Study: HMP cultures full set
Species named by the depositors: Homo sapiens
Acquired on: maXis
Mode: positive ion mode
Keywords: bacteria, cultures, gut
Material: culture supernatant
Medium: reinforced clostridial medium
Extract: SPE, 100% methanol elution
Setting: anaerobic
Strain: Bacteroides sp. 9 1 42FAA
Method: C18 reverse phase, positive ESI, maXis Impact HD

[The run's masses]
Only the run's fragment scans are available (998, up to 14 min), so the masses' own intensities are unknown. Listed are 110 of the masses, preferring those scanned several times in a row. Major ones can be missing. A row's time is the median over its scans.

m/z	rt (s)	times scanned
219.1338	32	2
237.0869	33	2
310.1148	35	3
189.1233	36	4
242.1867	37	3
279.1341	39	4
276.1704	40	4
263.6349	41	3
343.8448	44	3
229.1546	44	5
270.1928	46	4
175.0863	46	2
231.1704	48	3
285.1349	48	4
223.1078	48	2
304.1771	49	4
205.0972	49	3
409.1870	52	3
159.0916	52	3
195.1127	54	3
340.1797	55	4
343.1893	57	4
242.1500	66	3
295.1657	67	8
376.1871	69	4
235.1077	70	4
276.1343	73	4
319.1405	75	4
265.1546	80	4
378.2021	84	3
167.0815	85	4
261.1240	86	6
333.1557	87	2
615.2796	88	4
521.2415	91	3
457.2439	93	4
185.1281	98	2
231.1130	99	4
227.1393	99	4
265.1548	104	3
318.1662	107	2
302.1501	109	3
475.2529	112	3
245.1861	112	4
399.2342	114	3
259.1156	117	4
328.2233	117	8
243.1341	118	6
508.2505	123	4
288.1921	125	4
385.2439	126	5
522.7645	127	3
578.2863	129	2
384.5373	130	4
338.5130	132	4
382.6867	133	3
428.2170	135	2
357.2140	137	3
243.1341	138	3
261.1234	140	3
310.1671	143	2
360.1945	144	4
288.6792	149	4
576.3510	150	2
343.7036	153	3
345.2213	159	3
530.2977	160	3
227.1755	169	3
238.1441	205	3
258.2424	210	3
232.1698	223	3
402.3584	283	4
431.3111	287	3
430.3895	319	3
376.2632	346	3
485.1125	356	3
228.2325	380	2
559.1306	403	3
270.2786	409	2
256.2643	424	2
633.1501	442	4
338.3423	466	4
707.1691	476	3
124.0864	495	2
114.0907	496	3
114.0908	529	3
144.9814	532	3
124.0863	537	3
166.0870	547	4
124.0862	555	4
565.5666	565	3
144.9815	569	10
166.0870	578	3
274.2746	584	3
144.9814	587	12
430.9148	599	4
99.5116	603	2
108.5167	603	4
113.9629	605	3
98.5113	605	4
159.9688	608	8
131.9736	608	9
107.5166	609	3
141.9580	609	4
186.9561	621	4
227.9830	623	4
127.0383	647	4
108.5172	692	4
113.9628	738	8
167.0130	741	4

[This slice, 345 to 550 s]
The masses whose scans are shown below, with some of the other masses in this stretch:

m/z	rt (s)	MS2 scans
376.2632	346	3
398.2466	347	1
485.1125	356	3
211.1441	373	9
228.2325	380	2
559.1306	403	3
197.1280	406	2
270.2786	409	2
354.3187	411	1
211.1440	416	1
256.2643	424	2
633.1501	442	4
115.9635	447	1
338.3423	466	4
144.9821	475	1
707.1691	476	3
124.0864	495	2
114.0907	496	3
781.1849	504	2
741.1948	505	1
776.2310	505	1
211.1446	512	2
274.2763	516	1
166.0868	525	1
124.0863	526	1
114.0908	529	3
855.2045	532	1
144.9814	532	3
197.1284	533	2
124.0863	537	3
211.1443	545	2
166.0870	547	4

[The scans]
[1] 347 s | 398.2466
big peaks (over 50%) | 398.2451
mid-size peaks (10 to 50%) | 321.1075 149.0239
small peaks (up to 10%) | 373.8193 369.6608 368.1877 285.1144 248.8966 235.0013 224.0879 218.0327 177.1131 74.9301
Best ion formula, uncertain: C26H33NNaO+. This ion alone may not settle the call.

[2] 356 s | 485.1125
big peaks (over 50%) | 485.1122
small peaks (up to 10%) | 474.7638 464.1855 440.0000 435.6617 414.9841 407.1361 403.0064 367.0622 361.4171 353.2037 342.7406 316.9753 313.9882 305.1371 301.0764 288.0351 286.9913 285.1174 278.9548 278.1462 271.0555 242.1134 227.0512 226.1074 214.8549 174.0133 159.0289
Best ion formula, uncertain: C23H21F3N2NaO3S+. This ion alone may not settle the call.

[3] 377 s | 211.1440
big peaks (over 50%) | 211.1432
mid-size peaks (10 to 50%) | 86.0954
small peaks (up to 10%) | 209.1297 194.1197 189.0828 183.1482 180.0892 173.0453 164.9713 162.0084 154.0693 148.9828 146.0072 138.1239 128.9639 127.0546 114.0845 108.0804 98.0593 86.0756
Ion C11H19N2O2+, likely [M+H]+ of C11H18N2O2; structure open.

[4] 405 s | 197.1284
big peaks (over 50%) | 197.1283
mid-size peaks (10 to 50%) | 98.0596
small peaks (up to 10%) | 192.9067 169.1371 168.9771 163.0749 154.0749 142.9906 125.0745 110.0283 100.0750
Ion C10H17N2O2+, likely [M+H]+ of C10H16N2O2; structure open.

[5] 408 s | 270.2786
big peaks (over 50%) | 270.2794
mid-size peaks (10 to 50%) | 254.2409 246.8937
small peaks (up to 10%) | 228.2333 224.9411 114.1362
Best ion formula, uncertain: C17H36NO+.

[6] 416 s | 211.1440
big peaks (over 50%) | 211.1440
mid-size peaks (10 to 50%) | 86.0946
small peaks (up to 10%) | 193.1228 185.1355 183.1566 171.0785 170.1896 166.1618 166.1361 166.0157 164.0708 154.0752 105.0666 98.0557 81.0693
Ion C11H19N2O2+, likely [M+H]+ of C11H18N2O2; structure open.

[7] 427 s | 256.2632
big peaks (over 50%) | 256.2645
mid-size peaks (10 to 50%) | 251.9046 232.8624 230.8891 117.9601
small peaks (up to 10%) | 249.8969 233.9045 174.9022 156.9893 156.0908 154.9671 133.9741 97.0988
Best ion formula, uncertain: C16H34NO+. This scan alone may not settle the call.

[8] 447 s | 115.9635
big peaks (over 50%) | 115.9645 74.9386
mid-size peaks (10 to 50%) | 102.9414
Reads as inorganic or metal-containing ion. This scan alone may not settle the call. Estimated probability 0.70.

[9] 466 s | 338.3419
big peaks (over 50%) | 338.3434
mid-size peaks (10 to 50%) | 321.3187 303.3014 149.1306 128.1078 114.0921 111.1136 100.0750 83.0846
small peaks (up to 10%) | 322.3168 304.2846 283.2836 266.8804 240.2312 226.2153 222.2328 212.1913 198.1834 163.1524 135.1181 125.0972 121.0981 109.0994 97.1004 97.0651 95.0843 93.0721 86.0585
Ion formula C22H44NO+; adduct and structure open.

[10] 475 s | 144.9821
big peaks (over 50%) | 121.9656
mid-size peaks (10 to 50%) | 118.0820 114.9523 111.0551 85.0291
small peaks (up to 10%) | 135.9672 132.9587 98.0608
Best ion formula, uncertain: C5H2N2NaS+. This scan alone may not settle the call. Much of the strong signal is not assigned to this ion.

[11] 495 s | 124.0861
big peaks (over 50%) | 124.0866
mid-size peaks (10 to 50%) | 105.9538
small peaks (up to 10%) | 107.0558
Ion formula C6H10N3+; adduct and structure open. This scan alone may not settle the call.

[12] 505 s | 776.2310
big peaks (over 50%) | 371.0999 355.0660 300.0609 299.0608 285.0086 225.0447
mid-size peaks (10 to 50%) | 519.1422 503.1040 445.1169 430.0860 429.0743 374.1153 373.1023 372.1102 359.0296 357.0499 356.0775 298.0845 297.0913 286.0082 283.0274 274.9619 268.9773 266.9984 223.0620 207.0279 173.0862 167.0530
Reads as siloxane background ion. This scan alone may not settle the call. Estimated probability 0.93.

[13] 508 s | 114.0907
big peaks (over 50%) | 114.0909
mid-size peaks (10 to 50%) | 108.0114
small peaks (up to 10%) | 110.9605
Ion formula C6H12NO+; adduct and structure open.

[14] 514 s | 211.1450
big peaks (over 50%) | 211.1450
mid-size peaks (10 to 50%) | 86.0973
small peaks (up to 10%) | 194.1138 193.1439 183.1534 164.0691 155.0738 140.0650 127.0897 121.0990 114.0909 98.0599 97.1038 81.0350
Ion C11H19N2O2+, likely [M+H]+ of C11H18N2O2; structure open.

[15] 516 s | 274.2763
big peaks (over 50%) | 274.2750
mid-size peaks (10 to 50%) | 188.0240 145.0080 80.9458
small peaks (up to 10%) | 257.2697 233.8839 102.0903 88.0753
Best ion formula, uncertain: C16H36NO2+. This scan alone may not settle the call.

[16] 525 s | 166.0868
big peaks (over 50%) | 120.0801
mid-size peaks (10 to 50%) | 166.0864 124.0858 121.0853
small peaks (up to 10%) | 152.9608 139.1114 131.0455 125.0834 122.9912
Likely Phenylalanine, NC(Cc1ccccc1)C(=O)O (C9H11NO2, [M+H]+). Estimated probability 0.88.
Assigned peaks: 166.0864 C9H12NO2+ (precursor); 120.0801 C8H10N+ phenylalanine immonium
Candidates for C9H11NO2 [M+H]+, with the chance of each: Phenylalanine, NC(Cc1ccccc1)C(=O)O (0.88); something else (0.12)

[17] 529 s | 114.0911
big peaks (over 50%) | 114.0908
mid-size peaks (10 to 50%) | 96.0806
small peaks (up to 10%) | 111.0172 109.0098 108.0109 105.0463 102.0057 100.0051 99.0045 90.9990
Ion formula C6H12NO+; adduct and structure open.

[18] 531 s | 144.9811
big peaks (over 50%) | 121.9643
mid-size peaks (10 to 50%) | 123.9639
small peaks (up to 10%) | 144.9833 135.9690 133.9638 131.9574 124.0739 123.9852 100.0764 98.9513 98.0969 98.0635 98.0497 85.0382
Reads as inorganic or metal-containing ion. Estimated probability 0.80.

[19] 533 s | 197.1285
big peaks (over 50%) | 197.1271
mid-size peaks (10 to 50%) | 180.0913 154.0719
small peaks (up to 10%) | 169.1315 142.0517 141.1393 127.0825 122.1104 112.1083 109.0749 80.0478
Ion C10H17N2O2+, likely [M+H]+ of C10H16N2O2; structure open.

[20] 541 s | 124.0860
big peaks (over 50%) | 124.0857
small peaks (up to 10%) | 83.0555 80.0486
Ion C6H10N3+, likely [M+H]+ of C6H9N3; structure open. This scan alone may not settle the call. Estimated probability 0.77.
Assigned peaks: 124.0857 C6H10N3+ (precursor); 80.0486 C5H6N+
Candidates for C6H9N3 [M+H]+, with the chance of each: 2,5-dimethylpyrimidin-4-amine, Cc1ncc(C)c(N)n1 (0.31); 2-amino-4,6-dimethylpyrimidine, Cc1cc(C)nc(N)n1 (0.16); 3,3'-Iminobispropanenitrile, N#CCCNCCC#N (0.04); something else (0.49)

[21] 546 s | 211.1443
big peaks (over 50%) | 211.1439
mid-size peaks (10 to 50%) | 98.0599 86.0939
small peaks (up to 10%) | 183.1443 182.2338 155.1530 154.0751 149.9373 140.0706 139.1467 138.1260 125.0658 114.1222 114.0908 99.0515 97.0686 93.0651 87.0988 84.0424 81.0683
Ion formula C11H19N2O2+; adduct and structure open.

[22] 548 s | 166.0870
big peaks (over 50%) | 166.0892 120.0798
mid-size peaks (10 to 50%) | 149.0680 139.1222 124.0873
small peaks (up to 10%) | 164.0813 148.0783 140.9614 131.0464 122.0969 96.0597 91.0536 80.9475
Candidate ion formulas, none certain: C9H12NO2+, score 0.88. If right, neutral C9H11NO2, [M+H]+. If C9H12NO2+: fragments: 122.0969 C8H12N+, 120.0798 C8H10N+, 91.0536 C7H7+.

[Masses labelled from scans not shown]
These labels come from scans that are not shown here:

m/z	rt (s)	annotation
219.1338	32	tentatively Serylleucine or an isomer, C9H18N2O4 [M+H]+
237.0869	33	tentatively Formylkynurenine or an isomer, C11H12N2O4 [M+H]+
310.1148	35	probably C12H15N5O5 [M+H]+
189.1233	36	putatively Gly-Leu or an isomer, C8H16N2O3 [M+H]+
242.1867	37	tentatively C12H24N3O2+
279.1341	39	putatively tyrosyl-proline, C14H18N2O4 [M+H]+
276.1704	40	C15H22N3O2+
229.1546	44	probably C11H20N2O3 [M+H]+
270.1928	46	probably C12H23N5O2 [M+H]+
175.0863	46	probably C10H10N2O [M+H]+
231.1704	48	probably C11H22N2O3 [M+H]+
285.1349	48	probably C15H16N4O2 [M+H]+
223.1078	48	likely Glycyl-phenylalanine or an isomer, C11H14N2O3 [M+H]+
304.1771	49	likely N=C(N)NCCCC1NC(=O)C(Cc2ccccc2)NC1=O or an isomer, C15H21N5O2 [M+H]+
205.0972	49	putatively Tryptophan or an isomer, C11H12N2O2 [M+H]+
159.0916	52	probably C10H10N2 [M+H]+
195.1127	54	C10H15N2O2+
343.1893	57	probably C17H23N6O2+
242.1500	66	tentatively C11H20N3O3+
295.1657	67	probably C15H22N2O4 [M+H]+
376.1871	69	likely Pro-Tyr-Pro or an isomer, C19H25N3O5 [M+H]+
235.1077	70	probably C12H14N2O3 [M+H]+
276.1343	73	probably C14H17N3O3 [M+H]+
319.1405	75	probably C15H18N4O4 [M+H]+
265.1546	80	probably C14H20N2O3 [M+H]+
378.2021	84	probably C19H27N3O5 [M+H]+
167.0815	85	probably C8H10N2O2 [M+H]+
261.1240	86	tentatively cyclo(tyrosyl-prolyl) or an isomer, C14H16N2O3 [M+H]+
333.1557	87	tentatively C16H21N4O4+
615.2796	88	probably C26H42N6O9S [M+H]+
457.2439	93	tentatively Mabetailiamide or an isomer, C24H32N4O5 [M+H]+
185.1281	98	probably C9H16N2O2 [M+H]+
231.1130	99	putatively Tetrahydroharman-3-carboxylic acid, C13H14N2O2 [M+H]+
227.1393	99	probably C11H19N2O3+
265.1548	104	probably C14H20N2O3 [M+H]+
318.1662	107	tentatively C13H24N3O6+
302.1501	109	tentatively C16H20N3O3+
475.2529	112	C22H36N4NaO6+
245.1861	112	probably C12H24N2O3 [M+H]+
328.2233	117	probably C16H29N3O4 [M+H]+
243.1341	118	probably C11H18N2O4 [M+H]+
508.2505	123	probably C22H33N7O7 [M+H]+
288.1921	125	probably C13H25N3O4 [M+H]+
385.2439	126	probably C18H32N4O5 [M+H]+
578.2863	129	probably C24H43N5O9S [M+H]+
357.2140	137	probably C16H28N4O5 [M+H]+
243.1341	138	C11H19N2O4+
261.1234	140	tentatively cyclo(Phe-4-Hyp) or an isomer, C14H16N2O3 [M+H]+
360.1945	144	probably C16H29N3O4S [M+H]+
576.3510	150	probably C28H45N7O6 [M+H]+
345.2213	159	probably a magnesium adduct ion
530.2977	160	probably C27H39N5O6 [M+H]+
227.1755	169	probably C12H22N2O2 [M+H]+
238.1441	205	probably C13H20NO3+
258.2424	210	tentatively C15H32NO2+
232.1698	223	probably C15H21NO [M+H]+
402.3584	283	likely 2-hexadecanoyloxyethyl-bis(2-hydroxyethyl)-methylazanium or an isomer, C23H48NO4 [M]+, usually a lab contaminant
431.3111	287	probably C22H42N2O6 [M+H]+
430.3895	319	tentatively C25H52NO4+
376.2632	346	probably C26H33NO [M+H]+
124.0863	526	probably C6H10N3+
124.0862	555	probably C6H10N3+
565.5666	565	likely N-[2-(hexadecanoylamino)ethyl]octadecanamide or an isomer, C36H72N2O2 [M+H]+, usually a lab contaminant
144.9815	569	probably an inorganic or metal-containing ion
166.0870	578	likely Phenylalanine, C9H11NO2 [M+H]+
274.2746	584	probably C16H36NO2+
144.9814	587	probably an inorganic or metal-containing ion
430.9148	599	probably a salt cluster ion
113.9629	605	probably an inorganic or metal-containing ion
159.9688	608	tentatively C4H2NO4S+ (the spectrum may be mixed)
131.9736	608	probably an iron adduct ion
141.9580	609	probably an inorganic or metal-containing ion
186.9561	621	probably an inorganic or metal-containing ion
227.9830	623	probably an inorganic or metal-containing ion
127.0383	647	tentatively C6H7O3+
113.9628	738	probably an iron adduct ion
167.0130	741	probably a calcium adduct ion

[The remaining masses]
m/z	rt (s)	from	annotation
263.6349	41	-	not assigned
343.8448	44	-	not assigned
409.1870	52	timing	probably [2M+H]+ of the molecule that gives 205.0972 (putatively Tryptophan or an isomer)
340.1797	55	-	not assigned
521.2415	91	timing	probably [2M+H]+ of the molecule that gives 261.1240 (tentatively cyclo(tyrosyl-prolyl) or an isomer)
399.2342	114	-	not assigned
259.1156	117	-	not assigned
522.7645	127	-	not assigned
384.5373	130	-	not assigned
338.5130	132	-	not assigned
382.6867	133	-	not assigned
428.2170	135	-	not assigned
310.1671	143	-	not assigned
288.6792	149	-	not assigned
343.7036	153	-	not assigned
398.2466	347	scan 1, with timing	probably [M+Na]+ of the molecule that gives 376.2632 (C26H33NO)
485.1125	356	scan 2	tentatively C23H21F3N2NaO3S+
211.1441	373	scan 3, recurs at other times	probably C11H18N2O2 [M+H]+ (perhaps background, or a peak's tail)
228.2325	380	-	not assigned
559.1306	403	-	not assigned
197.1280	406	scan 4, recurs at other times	probably C10H16N2O2 [M+H]+ (perhaps background, or a peak's tail)
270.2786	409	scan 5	tentatively C17H36NO+
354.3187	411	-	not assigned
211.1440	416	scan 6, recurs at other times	probably C11H18N2O2 [M+H]+ (perhaps background, or a peak's tail)
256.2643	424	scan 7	tentatively C16H34NO+
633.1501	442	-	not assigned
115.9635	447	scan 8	probably an inorganic or metal-containing ion
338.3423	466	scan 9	probably C22H44NO+
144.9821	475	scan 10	tentatively C5H2N2NaS+ (the spectrum may be mixed)
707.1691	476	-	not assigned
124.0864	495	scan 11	probably C6H10N3+
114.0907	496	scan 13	probably C6H12NO+
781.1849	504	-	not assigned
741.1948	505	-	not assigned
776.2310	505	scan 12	probably a siloxane background ion
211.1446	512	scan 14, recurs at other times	probably C11H18N2O2 [M+H]+ (perhaps background, or a peak's tail)
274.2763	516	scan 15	tentatively C16H36NO2+
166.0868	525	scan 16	likely Phenylalanine, C9H11NO2 [M+H]+
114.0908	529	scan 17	probably C6H12NO+
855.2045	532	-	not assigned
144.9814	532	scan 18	probably an inorganic or metal-containing ion
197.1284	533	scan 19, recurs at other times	probably C10H16N2O2 [M+H]+ (perhaps background, or a peak's tail)
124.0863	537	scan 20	probably C6H9N3 [M+H]+
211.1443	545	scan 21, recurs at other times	probably C11H19N2O2+ (perhaps background, or a peak's tail)
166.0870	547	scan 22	not assigned
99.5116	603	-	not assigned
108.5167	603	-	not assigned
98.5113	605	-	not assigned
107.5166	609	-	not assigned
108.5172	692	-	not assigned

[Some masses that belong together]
- At 49 s, 2 masses probably come from one molecule, putatively Tryptophan or an isomer (C11H12N2O2): 205.0972 [M+H]+ and 409.1870 [2M+H]+.
- At 86 s, 2 masses probably come from one molecule, tentatively cyclo(tyrosyl-prolyl) or an isomer (C14H16N2O3): 261.1240 [M+H]+ and 521.2415 [2M+H]+.
- At 346 s, 2 masses probably come from one molecule, C26H33NO: 376.2632 [M+H]+ and 398.2466 [M+Na]+.